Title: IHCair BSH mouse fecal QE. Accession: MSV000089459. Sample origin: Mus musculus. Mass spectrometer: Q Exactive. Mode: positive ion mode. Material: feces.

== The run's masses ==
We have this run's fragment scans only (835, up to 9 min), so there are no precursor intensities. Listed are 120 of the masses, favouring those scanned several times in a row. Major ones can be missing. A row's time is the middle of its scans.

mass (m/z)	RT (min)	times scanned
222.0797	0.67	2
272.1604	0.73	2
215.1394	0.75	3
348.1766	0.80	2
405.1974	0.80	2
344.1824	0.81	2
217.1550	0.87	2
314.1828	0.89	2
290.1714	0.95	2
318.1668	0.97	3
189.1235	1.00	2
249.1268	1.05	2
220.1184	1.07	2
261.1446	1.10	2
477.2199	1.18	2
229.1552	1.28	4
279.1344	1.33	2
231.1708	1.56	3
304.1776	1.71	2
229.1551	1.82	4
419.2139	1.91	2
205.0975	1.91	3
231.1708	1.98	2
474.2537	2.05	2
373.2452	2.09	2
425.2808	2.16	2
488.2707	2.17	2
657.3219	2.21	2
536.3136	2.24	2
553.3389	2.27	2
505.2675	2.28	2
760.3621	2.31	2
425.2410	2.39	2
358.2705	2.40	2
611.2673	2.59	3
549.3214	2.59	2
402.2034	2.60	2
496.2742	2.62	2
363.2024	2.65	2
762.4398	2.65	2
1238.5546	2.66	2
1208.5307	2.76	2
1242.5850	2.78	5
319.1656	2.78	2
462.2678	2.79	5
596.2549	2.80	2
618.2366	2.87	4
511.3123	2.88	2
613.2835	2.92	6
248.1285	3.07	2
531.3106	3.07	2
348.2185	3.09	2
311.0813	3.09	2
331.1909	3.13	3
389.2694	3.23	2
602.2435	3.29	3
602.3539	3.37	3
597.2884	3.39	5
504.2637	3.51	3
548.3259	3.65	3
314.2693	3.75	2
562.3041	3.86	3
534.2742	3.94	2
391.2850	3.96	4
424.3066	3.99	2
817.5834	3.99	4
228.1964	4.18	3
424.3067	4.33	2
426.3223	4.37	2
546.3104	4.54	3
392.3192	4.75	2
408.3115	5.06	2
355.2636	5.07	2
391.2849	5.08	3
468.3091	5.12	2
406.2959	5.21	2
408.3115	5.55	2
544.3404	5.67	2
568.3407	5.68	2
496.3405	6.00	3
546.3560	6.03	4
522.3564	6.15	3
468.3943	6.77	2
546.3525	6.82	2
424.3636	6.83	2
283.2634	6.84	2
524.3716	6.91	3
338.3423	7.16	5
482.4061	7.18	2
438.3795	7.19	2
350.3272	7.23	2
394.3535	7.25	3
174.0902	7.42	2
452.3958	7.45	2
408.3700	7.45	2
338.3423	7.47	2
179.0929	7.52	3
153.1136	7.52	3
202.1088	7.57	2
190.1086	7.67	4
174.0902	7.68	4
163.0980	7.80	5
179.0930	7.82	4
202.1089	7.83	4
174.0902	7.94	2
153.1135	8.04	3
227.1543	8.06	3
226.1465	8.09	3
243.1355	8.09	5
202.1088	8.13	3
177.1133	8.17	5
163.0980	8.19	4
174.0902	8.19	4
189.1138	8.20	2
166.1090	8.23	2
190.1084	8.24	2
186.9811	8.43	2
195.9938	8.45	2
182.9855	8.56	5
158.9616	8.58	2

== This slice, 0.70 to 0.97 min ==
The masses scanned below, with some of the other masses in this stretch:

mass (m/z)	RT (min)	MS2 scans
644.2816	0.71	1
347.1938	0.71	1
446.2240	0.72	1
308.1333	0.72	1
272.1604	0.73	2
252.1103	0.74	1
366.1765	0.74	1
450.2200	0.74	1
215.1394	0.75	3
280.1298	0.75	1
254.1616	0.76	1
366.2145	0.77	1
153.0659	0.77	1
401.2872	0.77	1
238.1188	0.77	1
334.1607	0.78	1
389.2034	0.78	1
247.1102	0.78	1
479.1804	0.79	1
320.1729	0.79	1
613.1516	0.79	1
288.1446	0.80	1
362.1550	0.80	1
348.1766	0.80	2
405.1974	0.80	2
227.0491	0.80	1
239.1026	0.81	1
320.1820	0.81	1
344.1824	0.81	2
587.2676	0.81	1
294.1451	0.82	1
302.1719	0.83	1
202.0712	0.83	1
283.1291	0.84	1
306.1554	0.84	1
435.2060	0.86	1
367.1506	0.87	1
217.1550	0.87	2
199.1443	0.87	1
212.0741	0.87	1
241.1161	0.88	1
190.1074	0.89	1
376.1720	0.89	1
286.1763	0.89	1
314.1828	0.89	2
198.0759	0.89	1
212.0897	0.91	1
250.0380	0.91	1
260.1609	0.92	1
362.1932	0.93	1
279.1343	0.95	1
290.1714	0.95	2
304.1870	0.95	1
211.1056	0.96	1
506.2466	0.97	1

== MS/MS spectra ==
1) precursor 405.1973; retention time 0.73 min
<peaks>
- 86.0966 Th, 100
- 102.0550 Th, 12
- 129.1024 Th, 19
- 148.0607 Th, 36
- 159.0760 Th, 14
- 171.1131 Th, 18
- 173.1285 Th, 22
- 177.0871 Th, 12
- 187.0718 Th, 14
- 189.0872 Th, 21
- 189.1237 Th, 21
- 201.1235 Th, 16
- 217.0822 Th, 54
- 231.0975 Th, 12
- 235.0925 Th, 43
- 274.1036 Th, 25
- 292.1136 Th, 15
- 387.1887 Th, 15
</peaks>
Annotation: Likely formula C16H28N4O8 ([M+H]+, ion C16H29N4O8+). Class: Polypeptides.
Annotated peaks:
86.0966 C5H12N+
102.0550 C4H8NO2+
129.1024 C6H13N2O+
148.0607 C5H10NO4+
159.0760 C6H11N2O3+
171.1131 C8H15N2O2+
173.1285 C8H17N2O2+
177.0871 C6H13N2O4+
187.0718 C7H11N2O4+
189.0872 C7H13N2O4+
189.1237 C8H17N2O3+
201.1235 C9H17N2O3+
217.0822 C8H13N2O5+
231.0975 C9H15N2O5+
235.0925 C8H15N2O6+
274.1036 C10H16N3O6+
292.1136 C10H18N3O7+
387.1887 C16H27N4O7+ loss of H2O
Structure candidates for C16H28N4O8 [M+H]+, most likely first:
13% CC(C)CC(N)C(=O)NCC(=O)NC(CO)C(=O)NC(CCC(=O)O)C(=O)O
87% none of these

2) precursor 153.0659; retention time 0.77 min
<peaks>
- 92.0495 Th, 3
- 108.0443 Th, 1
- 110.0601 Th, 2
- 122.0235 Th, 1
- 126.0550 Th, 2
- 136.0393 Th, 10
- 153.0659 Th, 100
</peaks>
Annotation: C7H8N2O2, seen as [M+H]+; assigned to N1-Methyl-2-pyridone-5-carboxamide, Cn1cc(C(N)=O)ccc1=O. Class: Pyridines and derivatives.
Annotated peaks:
92.0495 C6H6N+ loss of CH3NO2
108.0443 C6H6NO+ loss of CH3NO
110.0601 C6H8NO+ loss of HNCO
122.0235 C6H4NO2+ loss of CH5N
126.0550 C6H8NO2+ loss of HCN
136.0393 C7H6NO2+ loss of NH3
153.0659 C7H9N2O2+ precursor
Structure candidates for C7H8N2O2 [M+H]+, most likely first:
95% N1-Methyl-2-pyridone-5-carboxamide, Cn1cc(C(N)=O)ccc1=O
5% none of these

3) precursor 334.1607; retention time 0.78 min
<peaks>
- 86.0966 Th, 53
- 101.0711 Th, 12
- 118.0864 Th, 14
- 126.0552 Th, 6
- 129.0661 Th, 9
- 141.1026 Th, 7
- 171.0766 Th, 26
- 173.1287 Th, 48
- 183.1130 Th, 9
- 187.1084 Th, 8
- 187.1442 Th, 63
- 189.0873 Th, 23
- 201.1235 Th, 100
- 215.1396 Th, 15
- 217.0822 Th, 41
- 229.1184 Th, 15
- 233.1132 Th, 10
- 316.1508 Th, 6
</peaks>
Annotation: Likely formula C13H23N3O7 ([M+H]+, ion C13H24N3O7+).
Annotated peaks:
86.0966 C5H12N+
101.0711 C4H9N2O+
118.0864 C5H12NO2+
126.0552 C6H8NO2+
129.0661 C5H9N2O2+
141.1026 C7H13N2O+
171.0766 C7H11N2O3+
173.1287 C8H17N2O2+
183.1130 C9H15N2O2+
187.1084 C8H15N2O3+
187.1442 C9H19N2O2+
189.0873 C7H13N2O4+
201.1235 C9H17N2O3+
215.1396 C10H19N2O3+
217.0822 C8H13N2O5+
229.1184 C10H17N2O4+
233.1132 C9H17N2O5+
316.1508 C13H22N3O6+ loss of H2O

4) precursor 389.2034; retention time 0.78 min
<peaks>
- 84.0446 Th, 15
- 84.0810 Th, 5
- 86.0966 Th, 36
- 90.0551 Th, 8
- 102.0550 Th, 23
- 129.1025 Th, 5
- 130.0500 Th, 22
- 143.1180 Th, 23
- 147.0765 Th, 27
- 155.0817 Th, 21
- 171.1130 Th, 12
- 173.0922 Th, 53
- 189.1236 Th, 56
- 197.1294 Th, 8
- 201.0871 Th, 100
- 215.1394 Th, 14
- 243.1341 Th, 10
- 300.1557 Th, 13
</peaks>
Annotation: Likely formula C16H28N4O7 ([M+H]+, ion C16H29N4O7+). Class: Polypeptides.
Annotated peaks:
84.0446 C4H6NO+
84.0810 C5H10N+
86.0966 C5H12N+
90.0551 C3H8NO2+
102.0550 C4H8NO2+
129.1025 C6H13N2O+
130.0500 C5H8NO3+
143.1180 C7H15N2O+
147.0765 C5H11N2O3+
155.0817 C7H11N2O2+
171.1130 C8H15N2O2+
173.0922 C7H13N2O3+
189.1236 C8H17N2O3+
197.1294 C10H17N2O2+
201.0871 C8H13N2O4+
215.1394 C10H19N2O3+
243.1341 C11H19N2O4+
300.1557 C13H22N3O5+ loss of C3H7NO2

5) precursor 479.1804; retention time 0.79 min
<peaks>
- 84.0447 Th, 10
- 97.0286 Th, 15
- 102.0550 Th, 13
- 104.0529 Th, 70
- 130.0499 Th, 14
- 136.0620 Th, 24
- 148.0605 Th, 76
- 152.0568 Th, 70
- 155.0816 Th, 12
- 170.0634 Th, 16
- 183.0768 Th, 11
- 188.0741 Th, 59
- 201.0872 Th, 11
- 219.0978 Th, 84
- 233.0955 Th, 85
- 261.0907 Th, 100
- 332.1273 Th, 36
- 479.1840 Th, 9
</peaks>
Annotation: By mass alone: 155.0816 C7H11N2O2+, 148.0605 C5H10NO4+, 136.0620 C5H6N5+, 130.0499 C5H8NO3+, 102.0550 C4H8NO2+, 97.0286 C5H5O2+, 84.0447 C4H6NO+.

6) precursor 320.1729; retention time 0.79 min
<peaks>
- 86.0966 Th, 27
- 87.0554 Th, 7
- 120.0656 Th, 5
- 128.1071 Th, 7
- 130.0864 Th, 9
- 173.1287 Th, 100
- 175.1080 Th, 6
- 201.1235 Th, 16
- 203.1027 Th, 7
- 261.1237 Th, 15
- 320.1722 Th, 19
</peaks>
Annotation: Tentatively N=C(N)NCCCC1NC(=O)C(Cc2ccc(O)cc2)NC1=O or a related isomer (C15H21N5O3, [M+H]+).
Annotated peaks:
86.0966 C5H12N+
87.0554 C3H7N2O+
120.0656 C4H10NO3+
128.1071 C7H14NO+
130.0864 C6H12NO2+
173.1287 C8H17N2O2+
175.1080 C7H15N2O3+
201.1235 C9H17N2O3+
261.1237 C14H17N2O3+ loss of CH5N3
320.1722 C15H22N5O3+ precursor

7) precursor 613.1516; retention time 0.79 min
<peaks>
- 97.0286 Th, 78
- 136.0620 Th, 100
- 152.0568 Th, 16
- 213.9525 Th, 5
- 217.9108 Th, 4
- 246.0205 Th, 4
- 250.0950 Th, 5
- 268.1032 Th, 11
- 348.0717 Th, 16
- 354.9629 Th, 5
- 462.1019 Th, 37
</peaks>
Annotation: Likely formula C20H25N10O11P ([M+H]+, ion C20H26N10O11P+). Class: Purine nucleotides.
Annotated peaks:
97.0286 C5H5O2+
136.0620 C5H6N5+
152.0568 C5H6N5O+
250.0950 C8H17N3O4P+
Structure candidates for C20H25N10O11P [M+H]+, most likely first:
14% Nc1nc2c(ncn2C2OC(CO)C(OP(=O)(O)OCC3OC(n4cnc5c(N)ncnc54)C(O)C3O)C2O)c(=O)[nH]1
10% Nc1nc2c(ncn2C2OC(CO)C(O)C2OP(=O)(O)OCC2OC(n3cnc4c(N)ncnc43)C(O)C2O)c(=O)[nH]1
8% Nc1nc2c(ncn2C2OC(COP(=O)(O)OC3C(CO)OC(n4cnc5c(N)ncnc54)C3O)C(O)C2O)c(=O)[nH]1
68% none of these

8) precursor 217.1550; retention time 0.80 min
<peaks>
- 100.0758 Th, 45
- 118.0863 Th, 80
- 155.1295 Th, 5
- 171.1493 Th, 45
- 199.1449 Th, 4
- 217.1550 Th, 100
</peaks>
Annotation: Likely formula C10H20N2O3 ([M+H]+, ion C10H21N2O3+). Class: Carboxylic acids and derivatives.
Annotated peaks:
100.0758 C5H10NO+
118.0863 C5H12NO2+ loss of C5H9NO
171.1493 C9H19N2O+ loss of CH2O2
199.1449 C10H19N2O2+ loss of H2O
217.1550 C10H21N2O3+ precursor

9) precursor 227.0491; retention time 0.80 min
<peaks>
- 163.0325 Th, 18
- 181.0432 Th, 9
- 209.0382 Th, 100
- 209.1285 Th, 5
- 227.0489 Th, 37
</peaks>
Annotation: Ion formula C9H11N2O3S+; adduct and structure open.
Annotated peaks:
163.0325 C8H7N2S+ loss of CH2O2 + H2O
181.0432 C8H9N2OS+ loss of CH2O2
209.0382 C9H9N2O2S+ loss of H2O
227.0489 C9H11N2O3S+ precursor

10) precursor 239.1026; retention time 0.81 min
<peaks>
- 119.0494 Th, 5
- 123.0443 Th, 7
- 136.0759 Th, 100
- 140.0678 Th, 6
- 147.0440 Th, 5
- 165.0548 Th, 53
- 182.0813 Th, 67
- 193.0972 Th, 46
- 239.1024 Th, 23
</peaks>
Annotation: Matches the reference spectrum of Gly-Tyr. Formula C11H14N2O4, ion [M+H]+, structure NCC(O)=NC(Cc1ccc(O)cc1)C(=O)O. (Organic acids and derivatives > Carboxylic acids and derivatives).
Annotated peaks:
119.0494 C8H7O+
123.0443 C7H7O2+
136.0759 C8H10NO+ tyrosine immonium
147.0440 C9H7O2+ loss of C2H8N2O2
165.0548 C9H9O3+ loss of C2H6N2O
182.0813 C9H12NO3+ loss of C2H3NO
193.0972 C10H13N2O2+ loss of CH2O2
239.1024 C11H15N2O4+ precursor

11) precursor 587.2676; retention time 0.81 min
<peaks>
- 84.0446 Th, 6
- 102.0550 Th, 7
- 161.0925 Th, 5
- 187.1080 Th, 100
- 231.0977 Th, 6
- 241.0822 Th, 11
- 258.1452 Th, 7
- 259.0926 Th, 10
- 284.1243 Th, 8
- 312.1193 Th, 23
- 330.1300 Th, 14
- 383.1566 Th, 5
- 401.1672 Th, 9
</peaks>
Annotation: Likely formula C24H38N6O11 ([M+H]+, ion C24H39N6O11+). Class: Polypeptides.
Annotated peaks:
84.0446 C4H6NO+
102.0550 C4H8NO2+
161.0925 C6H13N2O3+
187.1080 C8H15N2O3+
231.0977 C9H15N2O5+
241.0822 C10H13N2O5+
258.1452 C11H20N3O4+
259.0926 C10H15N2O6+
284.1243 C12H18N3O5+
312.1193 C13H18N3O6+
330.1300 C13H20N3O7+
401.1672 C16H25N4O8+
Structure candidates for C24H38N6O11 [M+H]+, most likely first:
20% CC(NC(=O)C1CCCN1C(=O)C(C)NC(=O)C(C)NC(=O)C(CCC(=O)O)NC(=O)C(N)CCC(=O)O)C(=O)O (in silico)
80% none of these

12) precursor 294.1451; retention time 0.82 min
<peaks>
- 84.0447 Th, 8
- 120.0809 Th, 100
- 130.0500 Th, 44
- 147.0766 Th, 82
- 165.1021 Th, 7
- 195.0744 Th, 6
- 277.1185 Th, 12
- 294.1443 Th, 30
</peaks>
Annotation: [M+H]+, C14H19N3O4, NC(=O)CCC(NC(=O)C(N)Cc1ccccc1)C(=O)O, Phe-Gln [level 2]. (Carboxylic acids and derivatives).
Annotated peaks:
84.0447 C4H6NO+
120.0809 C8H10N+ phenylalanine immonium
130.0500 C5H8NO3+
147.0766 C5H11N2O3+
165.1021 C9H13N2O+
277.1185 C14H17N2O4+ loss of NH3
294.1443 C14H20N3O4+ precursor

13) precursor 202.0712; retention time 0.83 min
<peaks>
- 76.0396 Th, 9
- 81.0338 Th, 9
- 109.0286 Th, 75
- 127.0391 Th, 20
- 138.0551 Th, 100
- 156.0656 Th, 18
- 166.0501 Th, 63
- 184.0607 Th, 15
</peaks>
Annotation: Likely formula C8H11NO5 ([M+H]+, ion C8H12NO5+). Class: Carboxylic acids and derivatives.
Annotated peaks:
76.0396 C2H6NO2+
81.0338 C5H5O+
109.0286 C6H5O2+ loss of C2H7NO3
127.0391 C6H7O3+ loss of C2H5NO2
138.0551 C7H8NO2+ loss of CH2O2 + H2O
156.0656 C7H10NO3+ loss of CH2O2
166.0501 C8H8NO3+ loss of 2 H2O
184.0607 C8H10NO4+ loss of H2O
Structure candidates for C8H11NO5 [M+H]+, most likely first:
11% O=C(O)CCC=CC(=O)NCC(=O)O (in silico)
89% none of these

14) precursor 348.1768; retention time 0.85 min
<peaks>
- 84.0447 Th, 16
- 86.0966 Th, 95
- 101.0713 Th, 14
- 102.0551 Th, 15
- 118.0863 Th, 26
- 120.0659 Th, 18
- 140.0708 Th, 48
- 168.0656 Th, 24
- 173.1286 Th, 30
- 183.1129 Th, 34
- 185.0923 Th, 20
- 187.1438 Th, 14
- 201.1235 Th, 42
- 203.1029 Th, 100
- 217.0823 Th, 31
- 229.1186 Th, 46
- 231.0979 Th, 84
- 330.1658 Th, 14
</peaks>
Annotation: Likely formula C14H25N3O7 ([M+H]+, ion C14H26N3O7+).
Annotated peaks:
84.0447 C4H6NO+
86.0966 C5H12N+
101.0713 C4H9N2O+
102.0551 C4H8NO2+
118.0863 C5H12NO2+
120.0659 C4H10NO3+
140.0708 C7H10NO2+
168.0656 C8H10NO3+
173.1286 C8H17N2O2+
183.1129 C9H15N2O2+
185.0923 C8H13N2O3+
187.1438 C9H19N2O2+
201.1235 C9H17N2O3+
203.1029 C8H15N2O4+
217.0823 C8H13N2O5+
229.1186 C10H17N2O4+
231.0979 C9H15N2O5+
330.1658 C14H24N3O6+ loss of H2O
Structure candidates for C14H25N3O7 [M+H]+, most likely first:
16% Thr-Glu-Val, CC(C)C(NC(=O)C(CCC(=O)O)NC(=O)C(N)C(C)O)C(=O)O
3% Ile-Asp-Thr, CCC(C)C(N)C(=O)NC(CC(=O)O)C(=O)NC(C(=O)O)C(C)O
81% none of these

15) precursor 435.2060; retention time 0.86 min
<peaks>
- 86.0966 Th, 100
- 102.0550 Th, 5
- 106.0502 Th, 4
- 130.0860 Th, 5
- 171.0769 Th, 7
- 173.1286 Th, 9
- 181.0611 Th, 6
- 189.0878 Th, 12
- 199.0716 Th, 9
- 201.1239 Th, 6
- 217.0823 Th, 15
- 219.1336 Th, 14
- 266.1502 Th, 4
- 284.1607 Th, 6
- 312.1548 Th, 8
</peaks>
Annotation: By mass alone: 173.1286 C8H17N2O2+, 171.0769 C7H11N2O3+, 86.0966 C5H12N+.

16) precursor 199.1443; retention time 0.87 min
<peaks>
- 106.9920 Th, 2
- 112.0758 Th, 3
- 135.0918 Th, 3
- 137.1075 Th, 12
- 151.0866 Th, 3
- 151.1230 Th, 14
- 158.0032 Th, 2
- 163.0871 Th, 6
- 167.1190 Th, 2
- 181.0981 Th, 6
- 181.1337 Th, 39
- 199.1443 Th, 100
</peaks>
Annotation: Ion formula C10H19N2O2+; adduct and structure open.
Annotated peaks:
112.0758 C6H10NO+ loss of C4H9NO
135.0918 C8H11N2+
137.1075 C8H13N2+ loss of C2H6O2
151.0866 C8H11N2O+
151.1230 C9H15N2+ loss of CH4O2
167.1190 C9H15N2O+ loss of CH4O
181.1337 C10H17N2O+ loss of H2O
199.1443 C10H19N2O2+ precursor

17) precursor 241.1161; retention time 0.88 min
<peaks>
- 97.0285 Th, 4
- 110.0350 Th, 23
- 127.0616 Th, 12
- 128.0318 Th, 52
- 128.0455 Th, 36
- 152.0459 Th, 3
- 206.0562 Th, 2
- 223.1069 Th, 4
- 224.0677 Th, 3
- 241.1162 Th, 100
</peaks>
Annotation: Tentatively Serylleucine, CC(C)CC(NC(=O)C(N)CO)C(=O)O or a related isomer (C9H18N2O4, [M+Na]+). Class: Carboxylic acids and derivatives. This ion alone may not settle the call.
Annotated peaks:
97.0285 C5H5O2+
128.0318 C3H7NNaO3+
241.1162 C9H18N2NaO4+ precursor

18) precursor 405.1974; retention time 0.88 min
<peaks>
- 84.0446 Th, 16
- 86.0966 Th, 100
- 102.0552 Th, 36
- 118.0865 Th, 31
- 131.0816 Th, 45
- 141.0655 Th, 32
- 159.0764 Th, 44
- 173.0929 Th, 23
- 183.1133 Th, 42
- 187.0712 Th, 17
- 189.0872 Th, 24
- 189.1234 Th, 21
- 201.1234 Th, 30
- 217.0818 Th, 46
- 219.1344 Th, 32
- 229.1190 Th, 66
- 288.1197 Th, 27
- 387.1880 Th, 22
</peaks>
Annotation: Likely formula C16H28N4O8 ([M+H]+, ion C16H29N4O8+).
Annotated peaks:
84.0446 C4H6NO+
86.0966 C5H12N+
102.0552 C4H8NO2+
118.0865 C5H12NO2+
131.0816 C5H11N2O2+
141.0655 C6H9N2O2+
159.0764 C6H11N2O3+
173.0929 C7H13N2O3+
183.1133 C9H15N2O2+
187.0712 C7H11N2O4+
189.0872 C7H13N2O4+
189.1234 C8H17N2O3+
201.1234 C9H17N2O3+
217.0818 C8H13N2O5+
219.1344 C9H19N2O4+
229.1190 C10H17N2O4+
288.1197 C11H18N3O6+
387.1880 C16H27N4O7+ loss of H2O

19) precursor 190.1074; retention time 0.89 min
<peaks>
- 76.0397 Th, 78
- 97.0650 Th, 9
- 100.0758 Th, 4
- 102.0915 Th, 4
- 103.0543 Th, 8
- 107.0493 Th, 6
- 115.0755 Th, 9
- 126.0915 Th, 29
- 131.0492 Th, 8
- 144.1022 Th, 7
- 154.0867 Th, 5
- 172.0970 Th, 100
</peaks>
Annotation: Ion formula C8H16NO4+; adduct and structure open. Class: Carboxylic acids and derivatives.
Annotated peaks:
76.0397 C2H6NO2+
97.0650 C6H9O+ loss of C2H7NO3
100.0758 C5H10NO+ loss of C3H6O3
102.0915 C5H12NO+ loss of C3H4O3
107.0493 C7H7O+
115.0755 C6H11O2+ loss of C2H5NO2
126.0915 C7H12NO+ loss of CH2O2 + H2O
144.1022 C7H14NO2+ loss of CH2O2
154.0867 C8H12NO2+ loss of 2 H2O
172.0970 C8H14NO3+ loss of H2O

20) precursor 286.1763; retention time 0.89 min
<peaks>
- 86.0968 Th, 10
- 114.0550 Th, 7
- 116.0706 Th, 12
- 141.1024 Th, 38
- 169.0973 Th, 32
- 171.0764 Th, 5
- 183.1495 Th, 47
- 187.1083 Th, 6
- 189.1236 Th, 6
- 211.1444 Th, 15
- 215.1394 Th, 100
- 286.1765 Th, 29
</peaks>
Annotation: Likely formula C13H23N3O4 ([M+H]+, ion C13H24N3O4+).
Annotated peaks:
86.0968 C5H12N+
114.0550 C5H8NO2+
116.0706 C5H10NO2+
141.1024 C7H13N2O+
169.0973 C8H13N2O2+
171.0764 C7H11N2O3+
183.1495 C10H19N2O+
187.1083 C8H15N2O3+ loss of C5H9NO
189.1236 C8H17N2O3+ loss of C5H7NO
211.1444 C11H19N2O2+ loss of C2H5NO2
215.1394 C10H19N2O3+ loss of C3H5NO
286.1765 C13H24N3O4+ precursor

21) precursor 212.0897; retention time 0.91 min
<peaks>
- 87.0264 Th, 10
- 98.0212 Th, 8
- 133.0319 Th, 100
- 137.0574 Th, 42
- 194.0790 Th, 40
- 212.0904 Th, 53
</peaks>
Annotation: Ion formula C8H15NNaO4+; adduct and structure open. This ion alone may not settle the call.

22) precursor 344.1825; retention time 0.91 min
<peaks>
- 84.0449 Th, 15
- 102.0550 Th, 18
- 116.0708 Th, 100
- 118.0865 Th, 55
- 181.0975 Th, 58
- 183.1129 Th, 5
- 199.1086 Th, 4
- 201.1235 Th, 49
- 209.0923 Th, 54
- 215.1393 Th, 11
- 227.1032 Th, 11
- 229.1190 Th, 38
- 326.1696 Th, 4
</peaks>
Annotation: [M+H]+ of C15H25N3O6; probably Glu-Val-Pro, CC(C)C(NC(=O)C(N)CCC(=O)O)C(=O)N1CCCC1C(=O)O or a near isomer. Class: Carboxylic acids and derivatives.
Annotated peaks:
84.0449 C4H6NO+
102.0550 C4H8NO2+
116.0708 C5H10NO2+
118.0865 C5H12NO2+
181.0975 C9H13N2O2+
183.1129 C9H15N2O2+
199.1086 C9H15N2O3+
201.1235 C9H17N2O3+
209.0923 C10H13N2O3+
215.1393 C10H19N2O3+
227.1032 C10H15N2O4+
229.1190 C10H17N2O4+

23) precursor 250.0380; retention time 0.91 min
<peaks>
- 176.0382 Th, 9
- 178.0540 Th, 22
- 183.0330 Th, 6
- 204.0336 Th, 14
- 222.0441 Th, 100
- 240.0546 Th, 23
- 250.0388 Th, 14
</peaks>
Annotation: Reads as calcium adduct ion (CaC10H12NO4+).

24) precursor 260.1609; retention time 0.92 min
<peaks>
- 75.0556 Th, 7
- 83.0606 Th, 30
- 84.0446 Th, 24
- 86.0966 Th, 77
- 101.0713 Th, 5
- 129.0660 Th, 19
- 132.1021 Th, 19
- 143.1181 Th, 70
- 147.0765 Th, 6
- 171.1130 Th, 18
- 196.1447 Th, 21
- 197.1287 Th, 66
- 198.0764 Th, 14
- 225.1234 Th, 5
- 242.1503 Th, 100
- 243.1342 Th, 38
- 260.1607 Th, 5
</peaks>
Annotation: Likely formula C11H21N3O4 ([M+H]+, ion C11H22N3O4+). Class: Carboxylic acids and derivatives.
Annotated peaks:
75.0556 C2H7N2O+
83.0606 C4H7N2+
84.0446 C4H6NO+
86.0966 C5H12N+
101.0713 C4H9N2O+
129.0660 C5H9N2O2+
132.1021 C6H14NO2+
143.1181 C7H15N2O+
147.0765 C5H11N2O3+
171.1130 C8H15N2O2+ loss of C3H7NO2
196.1447 C10H18N3O+ loss of CH2O2 + H2O
197.1287 C10H17N2O2+ loss of CH5NO2
225.1234 C11H17N2O3+ loss of H2O + NH3
242.1503 C11H20N3O3+ loss of H2O
243.1342 C11H19N2O4+ loss of NH3
260.1607 C11H22N3O4+ precursor
Structure candidates for C11H21N3O4 [M+H]+, most likely first:
10% Gln-Ile, CCC(C)C(NC(=O)C(N)CCC(N)=O)C(=O)O
6% Gln-Leu, CC(C)CC(NC(=O)C(N)CCC(N)=O)C(=O)O
84% none of these

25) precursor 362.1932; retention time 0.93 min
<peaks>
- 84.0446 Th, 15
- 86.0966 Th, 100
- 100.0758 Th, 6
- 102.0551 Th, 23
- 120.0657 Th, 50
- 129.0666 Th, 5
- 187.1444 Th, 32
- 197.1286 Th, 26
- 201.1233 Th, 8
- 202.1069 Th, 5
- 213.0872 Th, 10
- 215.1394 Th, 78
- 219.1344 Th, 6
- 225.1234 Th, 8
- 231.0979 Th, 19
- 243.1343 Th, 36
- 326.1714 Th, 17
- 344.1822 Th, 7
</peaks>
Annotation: Likely formula C15H27N3O7 ([M+H]+, ion C15H28N3O7+). Class: Polypeptides.
Annotated peaks:
84.0446 C4H6NO+
86.0966 C5H12N+
100.0758 C5H10NO+
102.0551 C4H8NO2+
120.0657 C4H10NO3+
129.0666 C5H9N2O2+
187.1444 C9H19N2O2+
197.1286 C10H17N2O2+
201.1233 C9H17N2O3+
202.1069 C9H16NO4+
213.0872 C9H13N2O4+
215.1394 C10H19N2O3+
219.1344 C9H19N2O4+
225.1234 C11H17N2O3+
231.0979 C9H15N2O5+
243.1343 C11H19N2O4+
326.1714 C15H24N3O5+ loss of 2 H2O
344.1822 C15H26N3O6+ loss of H2O
Structure candidates for C15H27N3O7 [M+H]+, most likely first:
12% Leu-Thr-Glu, CC(C)CC(N)C(=O)NC(C(=O)NC(CCC(=O)O)C(=O)O)C(C)O
9% Ile-Thr-Glu, CCC(C)C(N)C(=O)NC(C(=O)NC(CCC(=O)O)C(=O)O)C(C)O
79% none of these

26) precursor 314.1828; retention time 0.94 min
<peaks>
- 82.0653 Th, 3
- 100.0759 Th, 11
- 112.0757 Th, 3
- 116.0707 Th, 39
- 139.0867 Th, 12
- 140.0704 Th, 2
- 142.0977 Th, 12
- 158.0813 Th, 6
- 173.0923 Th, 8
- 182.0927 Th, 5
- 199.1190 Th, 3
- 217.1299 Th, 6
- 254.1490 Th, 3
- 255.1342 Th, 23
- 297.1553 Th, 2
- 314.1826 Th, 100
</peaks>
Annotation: Likely formula C13H23N5O4 ([M+H]+, ion C13H24N5O4+). Class: Carboxylic acids and derivatives.
Annotated peaks:
82.0653 C5H8N+
100.0759 C5H10NO+
112.0757 C6H10NO+
116.0707 C5H10NO2+
139.0867 C7H11N2O+
140.0704 C7H10NO2+
142.0977 C6H12N3O+
158.0813 C7H12NO3+
173.0923 C7H13N2O3+
182.0927 C8H12N3O2+
199.1190 C8H15N4O2+
217.1299 C8H17N4O3+ loss of C5H7NO
255.1342 C12H19N2O4+ loss of CH5N3
297.1553 C13H21N4O4+ loss of NH3
314.1826 C13H24N5O4+ precursor
Structure candidates for C13H23N5O4 [M+H]+, most likely first:
20% NC(N)=NCCCCC(=O)NCC(=O)N1CCCC1C(=O)O (in silico)
80% none of these

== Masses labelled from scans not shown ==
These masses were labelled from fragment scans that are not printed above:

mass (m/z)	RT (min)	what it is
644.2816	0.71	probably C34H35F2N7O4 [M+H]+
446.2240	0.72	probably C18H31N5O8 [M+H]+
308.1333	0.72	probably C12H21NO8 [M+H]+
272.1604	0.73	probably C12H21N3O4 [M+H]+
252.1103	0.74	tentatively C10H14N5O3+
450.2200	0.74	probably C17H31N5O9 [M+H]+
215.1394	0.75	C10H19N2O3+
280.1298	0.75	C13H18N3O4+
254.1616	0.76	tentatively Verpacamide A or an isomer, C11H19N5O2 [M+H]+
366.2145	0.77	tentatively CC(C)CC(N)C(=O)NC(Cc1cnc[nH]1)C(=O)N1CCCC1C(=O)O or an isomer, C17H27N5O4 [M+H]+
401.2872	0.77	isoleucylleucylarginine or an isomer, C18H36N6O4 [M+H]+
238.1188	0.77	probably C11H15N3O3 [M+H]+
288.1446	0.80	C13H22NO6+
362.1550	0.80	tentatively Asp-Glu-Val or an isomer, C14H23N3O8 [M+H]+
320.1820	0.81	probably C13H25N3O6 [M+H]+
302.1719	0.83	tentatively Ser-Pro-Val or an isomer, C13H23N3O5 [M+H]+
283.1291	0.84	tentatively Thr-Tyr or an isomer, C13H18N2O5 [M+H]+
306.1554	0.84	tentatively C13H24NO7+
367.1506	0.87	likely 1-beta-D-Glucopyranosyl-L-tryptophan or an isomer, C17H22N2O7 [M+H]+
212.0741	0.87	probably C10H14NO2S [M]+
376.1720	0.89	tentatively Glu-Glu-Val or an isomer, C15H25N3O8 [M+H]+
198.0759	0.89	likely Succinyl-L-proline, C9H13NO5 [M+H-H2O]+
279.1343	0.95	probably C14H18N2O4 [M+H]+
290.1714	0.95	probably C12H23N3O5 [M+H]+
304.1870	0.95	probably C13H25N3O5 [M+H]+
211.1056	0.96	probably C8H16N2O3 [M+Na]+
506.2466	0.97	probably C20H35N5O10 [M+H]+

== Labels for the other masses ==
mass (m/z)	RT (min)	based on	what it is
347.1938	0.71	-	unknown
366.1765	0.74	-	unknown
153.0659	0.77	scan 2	N1-Methyl-2-pyridone-5-carboxamide, C7H8N2O2 [M+H]+
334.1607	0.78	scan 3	probably C13H23N3O7 [M+H]+
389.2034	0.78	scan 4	probably C16H28N4O7 [M+H]+
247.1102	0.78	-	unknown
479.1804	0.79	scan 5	unknown
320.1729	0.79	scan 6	tentatively N=C(N)NCCCC1NC(=O)C(Cc2ccc(O)cc2)NC1=O or an isomer, C15H21N5O3 [M+H]+
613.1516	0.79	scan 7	probably C20H25N10O11P [M+H]+
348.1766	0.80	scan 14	probably C14H25N3O7 [M+H]+
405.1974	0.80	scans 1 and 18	probably C16H28N4O8 [M+H]+
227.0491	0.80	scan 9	C9H11N2O3S+
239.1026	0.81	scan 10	putatively Gly-Tyr, C11H14N2O4 [M+H]+
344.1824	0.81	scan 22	likely Glu-Val-Pro or an isomer, C15H25N3O6 [M+H]+
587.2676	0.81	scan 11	probably C24H38N6O11 [M+H]+
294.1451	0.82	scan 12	putatively Phe-Gln, C14H19N3O4 [M+H]+
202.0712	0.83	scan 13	probably C8H11NO5 [M+H]+
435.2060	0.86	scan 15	unknown
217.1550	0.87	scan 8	probably C10H20N2O3 [M+H]+
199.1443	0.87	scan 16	C10H19N2O2+
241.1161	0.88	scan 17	tentatively Serylleucine or an isomer, C9H18N2O4 [M+Na]+
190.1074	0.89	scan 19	C8H16NO4+
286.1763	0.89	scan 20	probably C13H23N3O4 [M+H]+
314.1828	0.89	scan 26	probably C13H23N5O4 [M+H]+
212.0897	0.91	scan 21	probably C8H15NNaO4+
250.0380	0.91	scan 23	probably a calcium adduct ion
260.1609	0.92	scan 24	probably C11H21N3O4 [M+H]+
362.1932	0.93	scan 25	probably C15H27N3O7 [M+H]+